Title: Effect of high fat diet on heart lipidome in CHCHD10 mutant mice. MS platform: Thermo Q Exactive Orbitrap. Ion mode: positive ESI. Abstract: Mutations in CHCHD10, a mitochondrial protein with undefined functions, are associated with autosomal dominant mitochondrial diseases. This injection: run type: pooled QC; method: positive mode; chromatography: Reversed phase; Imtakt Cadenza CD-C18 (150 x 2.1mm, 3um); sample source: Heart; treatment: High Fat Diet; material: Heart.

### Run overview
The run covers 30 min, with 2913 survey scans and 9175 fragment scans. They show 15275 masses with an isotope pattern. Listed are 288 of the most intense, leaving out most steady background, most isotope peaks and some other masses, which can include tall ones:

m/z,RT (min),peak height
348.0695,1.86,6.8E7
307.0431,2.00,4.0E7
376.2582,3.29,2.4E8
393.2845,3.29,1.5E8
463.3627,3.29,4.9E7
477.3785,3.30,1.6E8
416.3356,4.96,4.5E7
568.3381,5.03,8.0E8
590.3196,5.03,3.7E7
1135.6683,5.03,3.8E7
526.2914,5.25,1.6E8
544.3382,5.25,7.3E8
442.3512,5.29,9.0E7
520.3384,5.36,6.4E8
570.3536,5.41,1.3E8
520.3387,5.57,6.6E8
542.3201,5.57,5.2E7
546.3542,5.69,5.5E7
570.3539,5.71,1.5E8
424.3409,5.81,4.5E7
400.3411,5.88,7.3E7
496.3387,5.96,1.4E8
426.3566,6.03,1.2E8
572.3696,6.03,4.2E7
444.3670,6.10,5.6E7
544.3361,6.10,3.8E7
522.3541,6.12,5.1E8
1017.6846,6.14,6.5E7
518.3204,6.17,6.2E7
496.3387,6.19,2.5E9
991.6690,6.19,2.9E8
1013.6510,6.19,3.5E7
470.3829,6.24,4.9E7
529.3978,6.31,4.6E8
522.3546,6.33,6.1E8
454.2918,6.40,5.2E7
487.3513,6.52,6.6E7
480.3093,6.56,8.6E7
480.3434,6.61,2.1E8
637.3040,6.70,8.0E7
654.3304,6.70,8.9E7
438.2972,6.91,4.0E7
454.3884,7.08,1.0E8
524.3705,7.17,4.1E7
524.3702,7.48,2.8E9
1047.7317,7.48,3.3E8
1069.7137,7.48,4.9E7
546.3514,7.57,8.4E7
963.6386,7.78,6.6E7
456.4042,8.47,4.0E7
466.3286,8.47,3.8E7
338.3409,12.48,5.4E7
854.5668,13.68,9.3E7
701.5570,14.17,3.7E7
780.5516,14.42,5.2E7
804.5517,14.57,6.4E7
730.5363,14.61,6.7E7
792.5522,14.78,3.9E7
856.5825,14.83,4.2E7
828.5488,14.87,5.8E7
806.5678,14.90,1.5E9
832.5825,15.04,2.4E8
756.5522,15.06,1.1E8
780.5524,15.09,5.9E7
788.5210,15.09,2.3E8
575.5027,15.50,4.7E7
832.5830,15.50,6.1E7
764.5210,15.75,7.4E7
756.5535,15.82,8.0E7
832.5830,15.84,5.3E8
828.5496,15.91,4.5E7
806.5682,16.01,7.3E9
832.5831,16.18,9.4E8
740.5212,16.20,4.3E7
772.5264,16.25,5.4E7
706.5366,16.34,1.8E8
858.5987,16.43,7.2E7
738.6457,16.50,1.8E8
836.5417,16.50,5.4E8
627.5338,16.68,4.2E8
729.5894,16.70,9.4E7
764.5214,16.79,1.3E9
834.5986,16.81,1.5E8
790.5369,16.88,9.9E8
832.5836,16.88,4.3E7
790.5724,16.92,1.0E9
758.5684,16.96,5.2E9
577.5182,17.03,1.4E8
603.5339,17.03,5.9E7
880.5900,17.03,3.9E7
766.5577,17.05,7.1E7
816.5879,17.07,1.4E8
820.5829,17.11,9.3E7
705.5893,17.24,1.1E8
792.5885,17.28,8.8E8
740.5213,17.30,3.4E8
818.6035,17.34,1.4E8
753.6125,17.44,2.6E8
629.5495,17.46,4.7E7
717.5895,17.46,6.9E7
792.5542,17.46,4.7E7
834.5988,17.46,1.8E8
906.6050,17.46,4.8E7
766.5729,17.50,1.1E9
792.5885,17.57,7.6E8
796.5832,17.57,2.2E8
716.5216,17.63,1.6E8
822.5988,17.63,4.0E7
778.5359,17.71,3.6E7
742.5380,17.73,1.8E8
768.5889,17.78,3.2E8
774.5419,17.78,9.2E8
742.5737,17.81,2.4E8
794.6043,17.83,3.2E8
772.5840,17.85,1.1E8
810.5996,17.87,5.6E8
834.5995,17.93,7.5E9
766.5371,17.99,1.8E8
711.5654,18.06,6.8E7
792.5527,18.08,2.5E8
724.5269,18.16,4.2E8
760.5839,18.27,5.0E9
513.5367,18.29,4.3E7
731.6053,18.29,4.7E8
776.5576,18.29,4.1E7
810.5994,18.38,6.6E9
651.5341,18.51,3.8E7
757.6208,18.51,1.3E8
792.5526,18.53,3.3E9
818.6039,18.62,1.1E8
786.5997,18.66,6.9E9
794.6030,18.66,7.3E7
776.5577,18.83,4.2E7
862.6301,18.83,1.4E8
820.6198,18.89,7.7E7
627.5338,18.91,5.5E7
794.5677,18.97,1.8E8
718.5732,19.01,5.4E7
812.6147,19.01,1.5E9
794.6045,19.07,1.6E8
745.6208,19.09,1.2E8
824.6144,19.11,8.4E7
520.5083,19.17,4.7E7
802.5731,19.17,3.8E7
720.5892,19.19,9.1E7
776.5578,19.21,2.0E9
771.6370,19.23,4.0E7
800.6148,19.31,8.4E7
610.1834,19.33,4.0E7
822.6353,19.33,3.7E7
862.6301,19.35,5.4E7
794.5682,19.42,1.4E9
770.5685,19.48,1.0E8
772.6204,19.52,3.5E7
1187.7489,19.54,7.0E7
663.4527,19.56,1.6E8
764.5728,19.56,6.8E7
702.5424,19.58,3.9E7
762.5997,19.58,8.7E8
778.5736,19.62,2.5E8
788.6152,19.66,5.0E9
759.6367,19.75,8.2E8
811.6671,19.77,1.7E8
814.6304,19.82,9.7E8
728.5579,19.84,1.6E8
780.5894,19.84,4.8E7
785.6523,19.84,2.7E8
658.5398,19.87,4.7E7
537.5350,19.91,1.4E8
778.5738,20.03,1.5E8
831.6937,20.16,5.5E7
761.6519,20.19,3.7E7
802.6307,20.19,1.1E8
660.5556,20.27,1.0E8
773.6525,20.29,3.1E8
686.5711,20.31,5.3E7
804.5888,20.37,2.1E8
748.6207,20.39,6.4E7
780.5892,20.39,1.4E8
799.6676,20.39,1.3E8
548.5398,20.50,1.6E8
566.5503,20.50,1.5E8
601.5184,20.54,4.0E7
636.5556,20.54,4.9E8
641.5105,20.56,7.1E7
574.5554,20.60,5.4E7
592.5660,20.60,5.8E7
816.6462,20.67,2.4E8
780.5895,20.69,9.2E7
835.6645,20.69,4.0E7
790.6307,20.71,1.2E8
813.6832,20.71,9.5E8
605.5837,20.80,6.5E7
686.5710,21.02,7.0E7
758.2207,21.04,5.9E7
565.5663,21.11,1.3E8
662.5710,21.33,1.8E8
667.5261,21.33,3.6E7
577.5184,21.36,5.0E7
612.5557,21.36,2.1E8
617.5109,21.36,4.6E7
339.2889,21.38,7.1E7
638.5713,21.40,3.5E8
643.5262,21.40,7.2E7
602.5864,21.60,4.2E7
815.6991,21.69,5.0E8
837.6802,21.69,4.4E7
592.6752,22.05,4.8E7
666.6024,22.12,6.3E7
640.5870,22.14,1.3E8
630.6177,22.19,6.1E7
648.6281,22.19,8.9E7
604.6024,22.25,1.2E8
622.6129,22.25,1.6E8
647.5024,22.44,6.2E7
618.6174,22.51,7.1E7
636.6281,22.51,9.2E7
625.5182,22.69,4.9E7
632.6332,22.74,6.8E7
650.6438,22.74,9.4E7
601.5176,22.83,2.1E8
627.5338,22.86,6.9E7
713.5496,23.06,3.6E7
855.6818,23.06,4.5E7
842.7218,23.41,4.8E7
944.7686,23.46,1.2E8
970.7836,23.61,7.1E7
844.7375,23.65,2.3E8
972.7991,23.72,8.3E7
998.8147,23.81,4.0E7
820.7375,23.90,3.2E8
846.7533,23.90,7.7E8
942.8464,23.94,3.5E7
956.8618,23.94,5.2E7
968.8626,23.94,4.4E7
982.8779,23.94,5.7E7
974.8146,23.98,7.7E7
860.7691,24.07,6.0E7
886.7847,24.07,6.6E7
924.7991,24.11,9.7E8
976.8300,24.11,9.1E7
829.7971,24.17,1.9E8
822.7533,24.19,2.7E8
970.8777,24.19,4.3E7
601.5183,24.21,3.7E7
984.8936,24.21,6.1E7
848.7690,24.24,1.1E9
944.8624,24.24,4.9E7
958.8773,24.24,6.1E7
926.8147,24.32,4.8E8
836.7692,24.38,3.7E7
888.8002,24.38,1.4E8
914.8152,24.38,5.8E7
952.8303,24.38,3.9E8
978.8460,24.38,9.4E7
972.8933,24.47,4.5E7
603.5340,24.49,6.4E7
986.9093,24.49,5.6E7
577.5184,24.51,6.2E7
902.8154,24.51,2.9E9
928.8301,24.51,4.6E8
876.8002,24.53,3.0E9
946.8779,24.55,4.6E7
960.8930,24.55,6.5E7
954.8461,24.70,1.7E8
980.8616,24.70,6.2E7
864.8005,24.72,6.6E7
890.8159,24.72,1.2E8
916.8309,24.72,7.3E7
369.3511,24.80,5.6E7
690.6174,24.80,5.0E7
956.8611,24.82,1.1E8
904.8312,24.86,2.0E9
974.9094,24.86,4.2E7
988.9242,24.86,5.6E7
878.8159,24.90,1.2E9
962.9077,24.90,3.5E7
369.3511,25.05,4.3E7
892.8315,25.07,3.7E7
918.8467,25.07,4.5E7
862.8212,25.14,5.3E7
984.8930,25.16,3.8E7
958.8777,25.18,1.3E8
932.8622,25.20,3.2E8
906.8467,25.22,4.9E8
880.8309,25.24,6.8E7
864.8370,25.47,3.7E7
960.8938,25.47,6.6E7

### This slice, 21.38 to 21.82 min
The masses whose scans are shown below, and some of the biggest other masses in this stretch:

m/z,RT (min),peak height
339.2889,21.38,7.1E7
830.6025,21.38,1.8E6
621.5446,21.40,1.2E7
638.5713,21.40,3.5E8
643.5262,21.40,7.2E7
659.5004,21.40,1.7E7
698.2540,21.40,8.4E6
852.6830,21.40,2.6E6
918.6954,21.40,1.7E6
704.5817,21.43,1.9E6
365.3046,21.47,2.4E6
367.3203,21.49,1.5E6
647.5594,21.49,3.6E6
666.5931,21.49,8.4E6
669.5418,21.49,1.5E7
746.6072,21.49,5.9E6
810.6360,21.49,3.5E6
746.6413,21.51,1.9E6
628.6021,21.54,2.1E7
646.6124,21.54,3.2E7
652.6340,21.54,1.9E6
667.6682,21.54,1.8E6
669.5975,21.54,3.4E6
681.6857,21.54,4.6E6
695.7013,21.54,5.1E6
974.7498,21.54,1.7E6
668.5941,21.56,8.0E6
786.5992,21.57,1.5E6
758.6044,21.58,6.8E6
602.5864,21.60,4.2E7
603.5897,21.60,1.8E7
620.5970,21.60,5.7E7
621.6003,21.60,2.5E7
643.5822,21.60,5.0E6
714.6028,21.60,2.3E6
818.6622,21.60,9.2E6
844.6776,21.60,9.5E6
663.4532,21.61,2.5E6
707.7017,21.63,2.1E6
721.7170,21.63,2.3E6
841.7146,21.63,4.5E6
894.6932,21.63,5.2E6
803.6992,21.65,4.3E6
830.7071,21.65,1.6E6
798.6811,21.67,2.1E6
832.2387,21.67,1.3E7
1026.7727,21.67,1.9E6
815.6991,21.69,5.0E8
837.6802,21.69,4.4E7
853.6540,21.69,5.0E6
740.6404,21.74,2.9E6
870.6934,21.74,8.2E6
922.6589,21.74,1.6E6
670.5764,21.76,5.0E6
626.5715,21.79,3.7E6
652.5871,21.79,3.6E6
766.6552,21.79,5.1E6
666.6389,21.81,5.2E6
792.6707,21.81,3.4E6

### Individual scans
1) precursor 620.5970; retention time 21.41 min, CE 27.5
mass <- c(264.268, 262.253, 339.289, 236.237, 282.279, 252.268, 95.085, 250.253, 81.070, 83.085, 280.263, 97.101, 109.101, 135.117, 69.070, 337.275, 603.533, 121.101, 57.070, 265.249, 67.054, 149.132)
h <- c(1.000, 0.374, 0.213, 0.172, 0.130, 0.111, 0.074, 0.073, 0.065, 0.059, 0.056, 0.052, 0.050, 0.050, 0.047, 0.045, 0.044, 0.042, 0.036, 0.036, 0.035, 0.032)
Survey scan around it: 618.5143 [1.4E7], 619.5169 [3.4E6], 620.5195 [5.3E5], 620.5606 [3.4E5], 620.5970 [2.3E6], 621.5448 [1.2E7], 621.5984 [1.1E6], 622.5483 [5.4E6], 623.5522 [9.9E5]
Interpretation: ceramide; Cer 40:2;O2; C40H77NO3; [M+H]+.
Annotated peaks: 69.070: C5H9+; 81.070: C6H9+; 83.085: C6H11+; 95.085: C7H11+; 97.101: C7H13+; 109.101: C8H13+; 121.101: C9H13+; 135.117: C10H15+; 236.237: C16H30N+; 250.253: C17H32N+; 252.268: C17H34N+; 262.253: C18H32N+; 264.268: C18H34N+; 280.263: C18H34NO+; 282.279: C18H36NO+; 337.275: C21H37O3+; 339.289: C21H39O3+

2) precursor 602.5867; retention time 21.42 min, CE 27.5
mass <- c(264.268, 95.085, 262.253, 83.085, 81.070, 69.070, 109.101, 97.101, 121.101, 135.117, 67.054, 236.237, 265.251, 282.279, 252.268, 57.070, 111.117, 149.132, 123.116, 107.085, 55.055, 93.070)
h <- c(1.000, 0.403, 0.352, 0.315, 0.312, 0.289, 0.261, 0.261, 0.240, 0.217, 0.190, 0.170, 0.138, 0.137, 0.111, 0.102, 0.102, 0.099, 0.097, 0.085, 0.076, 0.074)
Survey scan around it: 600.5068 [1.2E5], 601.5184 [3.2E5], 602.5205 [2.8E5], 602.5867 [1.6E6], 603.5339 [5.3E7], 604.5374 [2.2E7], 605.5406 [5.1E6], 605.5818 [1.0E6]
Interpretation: Comes out with scan 1, and together they fit one molecule, C40H77NO3, as [M+H]+ there and [M+H-H2O]+ here. [M+H-H2O]+ of Cer 40:2;O2, C40H77NO3 (rule-based lipid annotation).
Annotated peaks: 55.055: C4H7+; 57.070: C4H9+; 67.054: C5H7+; 69.070: C5H9+; 81.070: C6H9+; 83.085: C6H11+; 93.070: C7H9+; 95.085: C7H11+; 97.101: C7H13+; 107.085: C8H11+; 109.101: C8H13+; 111.117: C8H15+; 121.101: C9H13+; 123.116: C9H15+; 135.117: C10H15+; 149.132: C11H17+; 236.237: C16H30N+; 252.268: C17H34N+; 262.253: C18H32N+; 264.268: C18H34N+; 265.251: C18H33O+; 282.279: C18H36NO+

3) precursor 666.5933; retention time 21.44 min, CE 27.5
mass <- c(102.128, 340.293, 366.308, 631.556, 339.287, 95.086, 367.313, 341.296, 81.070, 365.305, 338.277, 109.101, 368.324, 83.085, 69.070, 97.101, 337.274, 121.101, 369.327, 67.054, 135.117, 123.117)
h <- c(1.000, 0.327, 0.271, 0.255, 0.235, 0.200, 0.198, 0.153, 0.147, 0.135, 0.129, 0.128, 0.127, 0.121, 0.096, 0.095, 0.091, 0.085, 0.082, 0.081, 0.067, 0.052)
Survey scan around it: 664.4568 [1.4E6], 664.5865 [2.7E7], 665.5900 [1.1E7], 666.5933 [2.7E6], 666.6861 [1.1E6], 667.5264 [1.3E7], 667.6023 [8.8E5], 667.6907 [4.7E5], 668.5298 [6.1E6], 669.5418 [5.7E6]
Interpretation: Ion formula probably C41H78NO5+. The selected precursor is its M+2 isotope peak. Estimated probability 0.58.

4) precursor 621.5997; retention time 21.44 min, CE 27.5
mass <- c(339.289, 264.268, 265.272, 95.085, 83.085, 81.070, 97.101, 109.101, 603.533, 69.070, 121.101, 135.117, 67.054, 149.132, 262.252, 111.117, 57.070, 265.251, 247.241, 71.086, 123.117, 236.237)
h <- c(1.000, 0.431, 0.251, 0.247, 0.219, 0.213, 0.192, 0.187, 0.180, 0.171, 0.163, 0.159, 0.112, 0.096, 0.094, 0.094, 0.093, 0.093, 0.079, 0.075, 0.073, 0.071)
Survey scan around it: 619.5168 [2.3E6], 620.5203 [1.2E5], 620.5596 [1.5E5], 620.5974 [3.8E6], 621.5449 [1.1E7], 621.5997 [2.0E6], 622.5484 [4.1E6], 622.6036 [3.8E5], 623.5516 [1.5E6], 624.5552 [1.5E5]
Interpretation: [M+H]+ of Cer 40:2;O2, C40H77NO3. The selected precursor is its M+1 isotope peak. Estimated probability 0.91. The spectrum may be mixed.

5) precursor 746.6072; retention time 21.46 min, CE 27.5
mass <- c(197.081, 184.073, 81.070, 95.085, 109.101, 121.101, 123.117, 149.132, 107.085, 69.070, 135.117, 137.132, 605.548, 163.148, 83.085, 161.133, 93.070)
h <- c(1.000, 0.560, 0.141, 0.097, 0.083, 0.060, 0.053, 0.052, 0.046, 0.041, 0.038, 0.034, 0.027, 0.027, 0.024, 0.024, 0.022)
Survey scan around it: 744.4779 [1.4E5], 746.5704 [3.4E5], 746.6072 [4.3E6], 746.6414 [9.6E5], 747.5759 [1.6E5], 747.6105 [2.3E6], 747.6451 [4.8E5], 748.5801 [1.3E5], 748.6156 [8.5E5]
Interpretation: ether phosphatidylcholine; PC O-34:1; C42H84NO7P; [M+H]+. Sum composition; the individual chains are not resolved.
Annotated peaks: 69.070: C5H9+; 81.070: C6H9+; 95.085: C7H11+; 107.085: C8H11+; 109.101: C8H13+; 121.101: C9H13+; 123.117: C9H15+; 149.132: C11H17+; 197.081: C10H13O4+

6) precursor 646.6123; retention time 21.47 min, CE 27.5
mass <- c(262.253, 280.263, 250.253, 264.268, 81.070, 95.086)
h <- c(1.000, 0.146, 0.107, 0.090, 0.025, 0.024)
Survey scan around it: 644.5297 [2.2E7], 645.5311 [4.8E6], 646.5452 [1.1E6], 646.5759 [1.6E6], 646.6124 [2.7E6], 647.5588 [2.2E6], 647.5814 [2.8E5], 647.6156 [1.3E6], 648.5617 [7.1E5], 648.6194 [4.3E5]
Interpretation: Likely formula C42H79NO3 ([M+H]+, ion C42H80NO3+). Estimated probability 0.96. Likely class: Fatty Acyls.
Annotated peaks: 250.253: C17H32N+; 262.253: C18H32N+; 264.268: C18H34N+; 280.263: C18H34NO+

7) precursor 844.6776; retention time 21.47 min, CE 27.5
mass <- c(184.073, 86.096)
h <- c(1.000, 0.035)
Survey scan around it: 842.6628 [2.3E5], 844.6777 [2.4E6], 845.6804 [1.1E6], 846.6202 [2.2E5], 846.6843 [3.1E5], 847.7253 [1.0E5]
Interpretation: Likely formula C48H94NO8P ([M+H]+, ion C48H95NO8P+). Estimated probability 1.00. Likely class: Glycerophospholipids.

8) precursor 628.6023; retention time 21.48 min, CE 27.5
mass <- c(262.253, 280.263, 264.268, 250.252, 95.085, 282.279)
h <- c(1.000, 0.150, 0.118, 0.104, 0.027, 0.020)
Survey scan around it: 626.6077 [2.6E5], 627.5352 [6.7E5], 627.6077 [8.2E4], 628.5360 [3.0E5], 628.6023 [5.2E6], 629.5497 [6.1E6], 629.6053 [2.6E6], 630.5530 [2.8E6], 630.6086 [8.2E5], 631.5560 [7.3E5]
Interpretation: Appears at about the same time as scan 6, and together they fit one molecule, C42H79NO3, as [M+H]+ there and [M+H-H2O]+ here. The ion is then C42H78NO2+.
Annotated peaks: 250.252: C17H32N+; 262.253: C18H32N+; 264.268: C18H34N+; 280.263: C18H34NO+

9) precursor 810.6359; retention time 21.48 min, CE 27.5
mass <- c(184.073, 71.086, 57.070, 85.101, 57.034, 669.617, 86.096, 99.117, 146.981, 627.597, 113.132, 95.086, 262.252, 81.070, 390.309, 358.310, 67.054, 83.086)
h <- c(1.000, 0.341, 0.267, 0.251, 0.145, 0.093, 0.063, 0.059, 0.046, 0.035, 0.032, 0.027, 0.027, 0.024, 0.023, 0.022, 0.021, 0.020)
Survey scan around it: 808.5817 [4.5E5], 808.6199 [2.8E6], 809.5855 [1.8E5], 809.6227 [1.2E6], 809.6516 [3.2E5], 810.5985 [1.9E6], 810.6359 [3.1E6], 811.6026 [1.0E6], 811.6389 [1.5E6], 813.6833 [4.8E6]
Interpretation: Ion formula probably C47H89NO7P+. Estimated probability 0.72.
Annotated peaks: 57.034: C3H5O+; 57.070: C4H9+; 71.086: C5H11+; 85.101: C6H13+; 86.096: C5H12N+; 99.117: C7H15+; 669.617: C45H81O3+

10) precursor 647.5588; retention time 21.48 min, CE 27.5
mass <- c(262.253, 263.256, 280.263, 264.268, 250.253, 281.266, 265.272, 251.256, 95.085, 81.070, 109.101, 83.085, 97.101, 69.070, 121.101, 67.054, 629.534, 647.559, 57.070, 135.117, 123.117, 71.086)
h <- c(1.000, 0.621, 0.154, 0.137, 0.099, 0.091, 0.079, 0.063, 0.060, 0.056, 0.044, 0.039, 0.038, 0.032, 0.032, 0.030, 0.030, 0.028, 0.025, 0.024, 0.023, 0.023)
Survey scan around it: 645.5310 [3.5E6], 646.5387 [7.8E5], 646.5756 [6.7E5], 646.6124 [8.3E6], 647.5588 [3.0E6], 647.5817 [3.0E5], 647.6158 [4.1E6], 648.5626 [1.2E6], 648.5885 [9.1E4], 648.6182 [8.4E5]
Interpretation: Low-mass fragments fit 95.085 C7H11+, 81.070 C6H9+. The spectrum may be mixed.

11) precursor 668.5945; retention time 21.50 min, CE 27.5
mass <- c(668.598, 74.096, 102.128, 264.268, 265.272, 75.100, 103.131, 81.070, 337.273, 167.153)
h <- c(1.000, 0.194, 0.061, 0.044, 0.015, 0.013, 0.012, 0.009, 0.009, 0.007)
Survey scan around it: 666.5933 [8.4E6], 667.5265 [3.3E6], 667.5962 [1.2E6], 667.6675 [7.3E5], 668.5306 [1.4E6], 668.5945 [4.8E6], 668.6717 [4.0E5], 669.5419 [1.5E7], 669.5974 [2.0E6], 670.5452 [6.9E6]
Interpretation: Comes out with scan 6, and the two masses fit one molecule, C42H79NO3, as [M+H]+ there and [M+Na]+ here. [M+Na]+ of Cer 42:3;O2, C42H79NO3. Another ion of the same compound would help confirm this. Estimated probability 0.91.
Annotated peaks: 74.096: C4H12N+; 81.070: C6H9+; 102.128: C6H16N+; 264.268: C18H34N+; 337.273: C21H37O3+; 668.598: C42H79NNaO3+ precursor

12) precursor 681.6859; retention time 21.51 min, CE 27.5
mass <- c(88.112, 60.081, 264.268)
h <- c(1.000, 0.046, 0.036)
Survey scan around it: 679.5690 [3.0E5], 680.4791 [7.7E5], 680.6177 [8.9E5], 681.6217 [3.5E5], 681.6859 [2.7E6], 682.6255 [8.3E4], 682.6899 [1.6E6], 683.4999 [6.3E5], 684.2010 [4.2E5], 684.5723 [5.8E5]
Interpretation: Candidate ion formulas, none certain: C43H89N2O3+ 0.89. Top candidate: [M+H]+ of C43H88N2O3. If C43H89N2O3+: fragments: 88.112 C5H14N+, 60.081 C3H10N+.

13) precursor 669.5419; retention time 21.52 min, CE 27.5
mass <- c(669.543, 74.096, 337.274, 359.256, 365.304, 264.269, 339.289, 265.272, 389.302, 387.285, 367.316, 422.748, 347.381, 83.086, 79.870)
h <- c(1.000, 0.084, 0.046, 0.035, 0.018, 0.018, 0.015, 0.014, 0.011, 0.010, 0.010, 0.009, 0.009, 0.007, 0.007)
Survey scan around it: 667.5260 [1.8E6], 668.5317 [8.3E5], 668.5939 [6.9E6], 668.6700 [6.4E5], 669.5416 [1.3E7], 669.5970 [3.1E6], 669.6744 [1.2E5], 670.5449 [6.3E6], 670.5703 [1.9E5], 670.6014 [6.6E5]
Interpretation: The ion is C41H74NaO5+. Estimated probability 0.95. Likely class: Glycerolipids. Another ion of the same compound would help confirm this.
Annotated peaks: 83.086: C6H11+; 337.274: C21H37O3+; 339.289: C21H39O3+; 359.256: C21H36NaO3+; 365.304: C23H41O3+; 367.316: C21H44NaO3+; 387.285: C23H40NaO3+; 389.302: C23H42NaO3+; 669.543: C41H74NaO5+ precursor

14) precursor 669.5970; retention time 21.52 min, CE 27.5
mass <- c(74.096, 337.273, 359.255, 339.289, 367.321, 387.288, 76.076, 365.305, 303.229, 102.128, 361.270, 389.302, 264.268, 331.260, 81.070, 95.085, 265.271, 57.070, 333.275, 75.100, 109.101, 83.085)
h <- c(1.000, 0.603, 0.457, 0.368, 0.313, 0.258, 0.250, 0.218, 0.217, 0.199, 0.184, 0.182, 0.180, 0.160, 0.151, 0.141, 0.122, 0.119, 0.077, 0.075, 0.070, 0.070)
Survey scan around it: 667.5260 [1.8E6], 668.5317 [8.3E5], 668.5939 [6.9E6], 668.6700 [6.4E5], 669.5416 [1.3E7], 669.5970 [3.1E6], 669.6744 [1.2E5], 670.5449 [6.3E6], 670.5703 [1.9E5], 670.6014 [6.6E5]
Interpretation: Low-mass fragments fit 109.101 C8H13+, 102.128 C6H16N+, 95.085 C7H11+, 83.085 C6H11+, 81.070 C6H9+, 76.076 C3H10NO+, 74.096 C4H12N+, 57.070 C4H9+. The spectrum may be mixed.

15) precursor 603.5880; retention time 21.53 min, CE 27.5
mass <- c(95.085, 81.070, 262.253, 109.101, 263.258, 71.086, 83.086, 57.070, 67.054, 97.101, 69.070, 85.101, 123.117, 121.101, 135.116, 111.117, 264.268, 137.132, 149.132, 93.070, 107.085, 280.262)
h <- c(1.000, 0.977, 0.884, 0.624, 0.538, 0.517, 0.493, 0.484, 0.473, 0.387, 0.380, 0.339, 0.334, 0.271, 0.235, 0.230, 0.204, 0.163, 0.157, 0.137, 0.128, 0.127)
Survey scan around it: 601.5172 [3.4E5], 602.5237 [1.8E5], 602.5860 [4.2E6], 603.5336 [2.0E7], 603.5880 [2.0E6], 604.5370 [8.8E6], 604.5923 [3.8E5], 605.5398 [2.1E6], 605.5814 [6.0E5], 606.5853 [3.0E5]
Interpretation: Tentatively the lipid Cer 40:2;O2 (C40H77NO3, [M+H-H2O]+). The selected precursor is its M+1 isotope peak. Estimated probability 0.60. The spectrum may be mixed.

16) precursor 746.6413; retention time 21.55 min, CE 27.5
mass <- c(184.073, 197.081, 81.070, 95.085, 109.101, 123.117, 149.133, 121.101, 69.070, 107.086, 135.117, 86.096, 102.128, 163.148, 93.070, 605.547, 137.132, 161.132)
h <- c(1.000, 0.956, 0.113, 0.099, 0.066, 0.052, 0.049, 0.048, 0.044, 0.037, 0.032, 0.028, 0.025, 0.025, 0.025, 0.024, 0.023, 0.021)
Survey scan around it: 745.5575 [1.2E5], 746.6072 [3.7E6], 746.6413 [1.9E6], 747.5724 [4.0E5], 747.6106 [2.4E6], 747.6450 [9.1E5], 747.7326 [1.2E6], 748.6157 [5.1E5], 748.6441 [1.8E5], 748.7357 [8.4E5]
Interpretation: Candidate ion formulas, none certain: C43H89NO6P+ 0.72. If C43H89NO6P+: assigned ions: 149.133 C11H17+, 123.117 C9H15+, 121.101 C9H13+, 109.101 C8H13+, 95.085 C7H11+, 81.070 C6H9+, 69.070 C5H9+. The spectrum may be mixed.

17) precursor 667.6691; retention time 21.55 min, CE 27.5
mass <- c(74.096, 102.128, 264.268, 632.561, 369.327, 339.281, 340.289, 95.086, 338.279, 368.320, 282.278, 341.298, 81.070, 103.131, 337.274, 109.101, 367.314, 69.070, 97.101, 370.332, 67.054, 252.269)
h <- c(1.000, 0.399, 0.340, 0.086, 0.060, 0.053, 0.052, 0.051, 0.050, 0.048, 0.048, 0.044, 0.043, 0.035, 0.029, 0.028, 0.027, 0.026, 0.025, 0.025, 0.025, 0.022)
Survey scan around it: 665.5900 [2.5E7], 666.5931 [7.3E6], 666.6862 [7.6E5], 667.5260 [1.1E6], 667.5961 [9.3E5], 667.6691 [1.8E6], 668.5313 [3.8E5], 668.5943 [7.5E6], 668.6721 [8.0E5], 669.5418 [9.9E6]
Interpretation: Candidate ion formulas, none certain: C42H87N2O3+ 0.49. Low-mass fragments fit 102.128 C6H16N+, 95.086 C7H11+, 74.096 C4H12N+. The spectrum may be mixed.

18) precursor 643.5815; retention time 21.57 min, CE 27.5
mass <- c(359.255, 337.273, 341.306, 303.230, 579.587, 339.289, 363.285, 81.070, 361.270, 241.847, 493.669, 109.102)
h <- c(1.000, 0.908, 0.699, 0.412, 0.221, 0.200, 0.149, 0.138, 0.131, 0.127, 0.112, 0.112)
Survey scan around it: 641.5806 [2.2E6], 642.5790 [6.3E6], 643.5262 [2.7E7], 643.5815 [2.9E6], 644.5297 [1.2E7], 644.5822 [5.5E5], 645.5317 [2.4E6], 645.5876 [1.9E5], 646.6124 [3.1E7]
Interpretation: Low-mass fragments fit 109.102 C8H13+, 81.070 C6H9+. The spectrum may be mixed.

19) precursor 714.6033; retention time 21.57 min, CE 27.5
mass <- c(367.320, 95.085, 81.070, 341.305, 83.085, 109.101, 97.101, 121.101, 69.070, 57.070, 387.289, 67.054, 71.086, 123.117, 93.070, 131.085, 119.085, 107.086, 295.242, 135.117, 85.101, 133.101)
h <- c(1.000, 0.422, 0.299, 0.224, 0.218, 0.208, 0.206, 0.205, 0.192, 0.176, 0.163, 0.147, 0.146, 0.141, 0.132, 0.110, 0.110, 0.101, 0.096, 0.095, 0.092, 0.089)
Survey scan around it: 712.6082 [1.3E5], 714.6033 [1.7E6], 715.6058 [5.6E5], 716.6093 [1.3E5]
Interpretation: Lipid: DG 20:1_22:5 (C45H76O5, [M+NH4]+).
Annotated peaks: 57.070: C4H9+; 67.054: C5H7+; 69.070: C5H9+; 71.086: C5H11+; 81.070: C6H9+; 83.085: C6H11+; 85.101: C6H13+; 93.070: C7H9+; 95.085: C7H11+; 97.101: C7H13+; 107.086: C8H11+; 109.101: C8H13+; 119.085: C9H11+; 121.101: C9H13+; 123.117: C9H15+; 131.085: C10H11+; 133.101: C10H13+; 135.117: C10H15+; 295.242: C22H31+; 341.305: C21H41O3+; 367.320: C23H43O3+; 387.289: C25H39O3+

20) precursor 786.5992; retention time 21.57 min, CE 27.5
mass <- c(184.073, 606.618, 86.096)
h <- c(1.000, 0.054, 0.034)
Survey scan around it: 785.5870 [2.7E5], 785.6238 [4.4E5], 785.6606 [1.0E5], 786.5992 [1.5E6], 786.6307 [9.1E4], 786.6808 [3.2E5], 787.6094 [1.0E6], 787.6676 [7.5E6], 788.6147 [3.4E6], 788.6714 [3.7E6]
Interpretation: phosphatidylcholine; PC 36:2; C44H84NO8P; [M+H]+. Sum composition; the individual chains are not resolved.
Annotated peaks: 606.618: C40H80NO2+

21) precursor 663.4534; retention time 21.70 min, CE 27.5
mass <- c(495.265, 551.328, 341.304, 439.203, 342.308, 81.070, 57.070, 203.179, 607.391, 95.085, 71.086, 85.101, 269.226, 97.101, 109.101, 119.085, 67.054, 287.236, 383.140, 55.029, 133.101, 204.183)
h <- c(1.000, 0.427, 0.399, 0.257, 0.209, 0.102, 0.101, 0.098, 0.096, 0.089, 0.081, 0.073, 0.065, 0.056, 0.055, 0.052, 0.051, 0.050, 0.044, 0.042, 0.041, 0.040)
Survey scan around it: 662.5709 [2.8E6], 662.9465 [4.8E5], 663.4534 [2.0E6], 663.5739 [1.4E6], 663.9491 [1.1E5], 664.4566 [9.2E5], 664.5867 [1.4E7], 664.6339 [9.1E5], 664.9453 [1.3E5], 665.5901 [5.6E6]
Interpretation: [M+H]+ of C42H63O4P; best candidate, uncertain: Tris(2,4-di-tert-butylphenyl)phosphate, CC(C)(C)c1ccc(OP(=O)(Oc2ccc(C(C)(C)C)cc2C(C)(C)C)Oc2ccc(C(C)(C)C)cc2C(C)(C)C)c(C(C)(C)C)c1. Estimated probability 0.55.
Annotated peaks: 57.070: C4H9+; 67.054: C5H7+; 71.086: C5H11+; 81.070: C6H9+; 85.101: C6H13+; 95.085: C7H11+; 97.101: C7H13+; 109.101: C8H13+; 119.085: C9H11+; 133.101: C10H13+; 203.179: C15H23+; 269.226: C20H29+; 287.236: C20H31O+; 383.140: C22H24O4P+; 439.203: C26H32O4P+; 495.265: C30H40O4P+; 551.328: C34H48O4P+; 607.391: C38H56O4P+
Ranked candidates for C42H63O4P [M+H]+: Tris(2,4-di-tert-butylphenyl)phosphate, CC(C)(C)c1ccc(OP(=O)(Oc2ccc(C(C)(C)C)cc2C(C)(C)C)Oc2ccc(C(C)(C)C)cc2C(C)(C)C)c(C(C)(C)C)c1: 55%; tris(3,5-ditert-butylphenyl) phosphate, CC(C)(C)c1cc(OP(=O)(Oc2cc(C(C)(C)C)cc(C(C)(C)C)c2)Oc2cc(C(C)(C)C)cc(C(C)(C)C)c2)cc(C(C)(C)C)c1: 10%; tris(3,4-ditert-butylphenyl) phosphate, CC(C)(C)c1ccc(OP(=O)(Oc2ccc(C(C)(C)C)c(C(C)(C)C)c2)Oc2ccc(C(C)(C)C)c(C(C)(C)C)c2)cc1C(C)(C)C: 5%; tris(2,5-ditert-butylphenyl) phosphate, CC(C)(C)c1ccc(C(C)(C)C)c(OP(=O)(Oc2cc(C(C)(C)C)ccc2C(C)(C)C)Oc2cc(C(C)(C)C)ccc2C(C)(C)C)c1: 5%; something else: 25%

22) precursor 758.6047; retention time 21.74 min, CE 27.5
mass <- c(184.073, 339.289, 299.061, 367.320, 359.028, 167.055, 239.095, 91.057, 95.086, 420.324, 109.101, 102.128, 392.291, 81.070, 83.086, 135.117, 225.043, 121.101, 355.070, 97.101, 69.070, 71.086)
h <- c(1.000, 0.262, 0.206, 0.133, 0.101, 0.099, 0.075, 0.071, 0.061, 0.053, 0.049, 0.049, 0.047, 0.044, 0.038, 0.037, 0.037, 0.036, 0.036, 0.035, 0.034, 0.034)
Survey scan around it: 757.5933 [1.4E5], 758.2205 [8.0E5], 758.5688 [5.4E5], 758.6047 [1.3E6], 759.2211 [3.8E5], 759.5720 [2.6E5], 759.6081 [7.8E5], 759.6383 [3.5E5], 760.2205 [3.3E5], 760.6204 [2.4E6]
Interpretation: Ion formula probably C43H85NO7P+. The spectrum may be mixed.
Annotated peaks: 81.070: C6H9+; 95.086: C7H11+; 102.128: C6H16N+; 109.101: C8H13+; 339.289: C21H39O3+; 367.320: C23H43O3+; 392.291: C20H43NO4P+; 420.324: C22H47NO4P+

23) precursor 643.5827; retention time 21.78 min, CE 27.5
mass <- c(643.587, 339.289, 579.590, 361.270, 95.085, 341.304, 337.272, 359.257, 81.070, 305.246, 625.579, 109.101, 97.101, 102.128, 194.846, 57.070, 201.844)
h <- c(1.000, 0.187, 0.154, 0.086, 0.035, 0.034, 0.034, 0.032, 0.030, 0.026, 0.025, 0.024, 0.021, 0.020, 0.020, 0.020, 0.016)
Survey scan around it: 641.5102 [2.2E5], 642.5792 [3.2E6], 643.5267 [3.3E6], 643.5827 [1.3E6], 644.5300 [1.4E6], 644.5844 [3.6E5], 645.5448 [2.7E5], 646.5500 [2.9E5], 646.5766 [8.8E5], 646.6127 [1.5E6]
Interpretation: Low-mass fragments fit 109.101 C8H13+, 102.128 C6H16N+, 97.101 C7H13+, 95.085 C7H11+, 81.070 C6H9+, 57.070 C4H9+. The spectrum may be mixed.

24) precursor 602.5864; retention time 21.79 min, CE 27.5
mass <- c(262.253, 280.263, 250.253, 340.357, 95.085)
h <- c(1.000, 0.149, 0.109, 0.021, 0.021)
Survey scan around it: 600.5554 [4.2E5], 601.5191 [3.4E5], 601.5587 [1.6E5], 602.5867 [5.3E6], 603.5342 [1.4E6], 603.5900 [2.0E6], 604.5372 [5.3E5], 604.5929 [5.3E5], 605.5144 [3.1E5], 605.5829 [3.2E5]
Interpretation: This mass peaks at the same time as that of scan 1, and the two masses fit one molecule, C40H77NO3, as [M+H]+ there and [M+H-H2O]+ here. Tentatively the lipid Cer 40:2;O2 (C40H77NO3, [M+H-H2O]+). Estimated probability 0.67.
Annotated peaks: 250.253: C17H32N+; 262.253: C18H32N+; 280.263: C18H34NO+

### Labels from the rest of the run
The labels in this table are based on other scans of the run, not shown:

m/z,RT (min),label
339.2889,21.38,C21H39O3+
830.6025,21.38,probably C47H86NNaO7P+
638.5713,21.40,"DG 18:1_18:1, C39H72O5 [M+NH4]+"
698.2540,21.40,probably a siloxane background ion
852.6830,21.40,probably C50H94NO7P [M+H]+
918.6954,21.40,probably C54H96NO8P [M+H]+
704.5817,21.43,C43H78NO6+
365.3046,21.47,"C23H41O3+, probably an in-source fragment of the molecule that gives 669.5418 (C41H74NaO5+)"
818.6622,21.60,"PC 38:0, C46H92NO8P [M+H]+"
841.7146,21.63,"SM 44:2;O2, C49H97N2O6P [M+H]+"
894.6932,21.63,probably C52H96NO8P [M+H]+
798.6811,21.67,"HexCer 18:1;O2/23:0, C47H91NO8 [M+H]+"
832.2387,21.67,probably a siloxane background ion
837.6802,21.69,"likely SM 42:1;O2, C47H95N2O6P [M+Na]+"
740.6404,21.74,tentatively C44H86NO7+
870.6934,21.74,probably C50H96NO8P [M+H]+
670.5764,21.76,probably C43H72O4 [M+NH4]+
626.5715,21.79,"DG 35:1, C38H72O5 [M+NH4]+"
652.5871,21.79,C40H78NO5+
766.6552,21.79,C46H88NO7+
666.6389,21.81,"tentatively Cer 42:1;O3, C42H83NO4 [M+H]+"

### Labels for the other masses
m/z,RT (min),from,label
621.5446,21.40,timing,probably [M+H]+ of the molecule that gives 638.5713 (DG 18:1_18:1)
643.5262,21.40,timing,probably [M+Na]+ of the molecule that gives 638.5713 (DG 18:1_18:1)
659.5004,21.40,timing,probably [M+K]+ of the molecule that gives 638.5713 (DG 18:1_18:1)
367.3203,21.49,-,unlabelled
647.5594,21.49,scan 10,unlabelled
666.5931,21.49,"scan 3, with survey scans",probably an isotope peak of 664.5865
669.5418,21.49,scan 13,probably C41H74NaO5+
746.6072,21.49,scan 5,"PC O-34:1, C42H84NO7P [M+H]+"
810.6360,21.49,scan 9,tentatively C47H89NO7P+
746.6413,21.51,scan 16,unlabelled
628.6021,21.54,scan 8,C42H78NO2+
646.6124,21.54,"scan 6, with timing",probably [M+H]+ of the molecule that gives 668.5941 (likely Cer 42:3;O2)
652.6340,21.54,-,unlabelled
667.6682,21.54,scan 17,unlabelled
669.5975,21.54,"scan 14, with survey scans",probably an isotope peak of 668.5941
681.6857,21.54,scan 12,unlabelled
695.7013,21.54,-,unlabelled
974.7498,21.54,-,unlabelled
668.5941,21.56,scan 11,"likely Cer 42:3;O2, C42H79NO3 [M+Na]+"
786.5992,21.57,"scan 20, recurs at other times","PC 36:2, C44H84NO8P [M+H]+ (perhaps background, or a peak's tail)"
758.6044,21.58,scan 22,tentatively C43H85NO7P+ (the spectrum may be mixed)
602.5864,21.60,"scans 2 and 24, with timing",probably [M+H-H2O]+ of the molecule that gives 620.5970 (Cer 40:2;O2)
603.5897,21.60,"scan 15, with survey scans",probably an isotope peak of 602.5864
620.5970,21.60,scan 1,"Cer 40:2;O2, C40H77NO3 [M+H]+"
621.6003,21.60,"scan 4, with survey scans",probably an isotope peak of 620.5970
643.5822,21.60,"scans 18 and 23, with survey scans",probably an isotope peak of 642.5791
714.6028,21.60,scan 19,"DG 20:1_22:5, C45H76O5 [M+NH4]+"
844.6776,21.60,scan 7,probably C48H94NO8P [M+H]+
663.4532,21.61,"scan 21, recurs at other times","tentatively Tris(2,4-di-tert-butylphenyl)phosphate, C42H63O4P [M+H]+, usually a lab contaminant (perhaps background, or a peak's tail)"
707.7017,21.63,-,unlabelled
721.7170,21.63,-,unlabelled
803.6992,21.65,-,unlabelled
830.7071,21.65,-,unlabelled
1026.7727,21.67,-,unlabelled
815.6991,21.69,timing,probably [M+H]+ of the molecule that gives 837.6802 (likely SM 42:1;O2)
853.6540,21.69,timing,probably [M+K]+ of the molecule that gives 837.6802 (likely SM 42:1;O2)
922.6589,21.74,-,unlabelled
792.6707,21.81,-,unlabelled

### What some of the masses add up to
- At 21.40 min, 4 masses probably come from one molecule, DG 18:1_18:1 (C39H72O5): 638.5713 [M+NH4]+, 621.5446 [M+H]+, 643.5262 [M+Na]+ and 659.5004 [M+K]+.
- At 21.56 min, 2 masses probably come from one molecule, likely Cer 42:3;O2 (C42H79NO3): 668.5941 [M+Na]+ and 646.6124 [M+H]+.
- At 21.60 min, 2 masses probably come from one molecule, Cer 40:2;O2 (C40H77NO3): 620.5970 [M+H]+ and 602.5864 [M+H-H2O]+.
- At 21.69 min, 3 masses probably come from one molecule, likely SM 42:1;O2 (C47H95N2O6P): 837.6802 [M+Na]+, 815.6991 [M+H]+ and 853.6540 [M+K]+.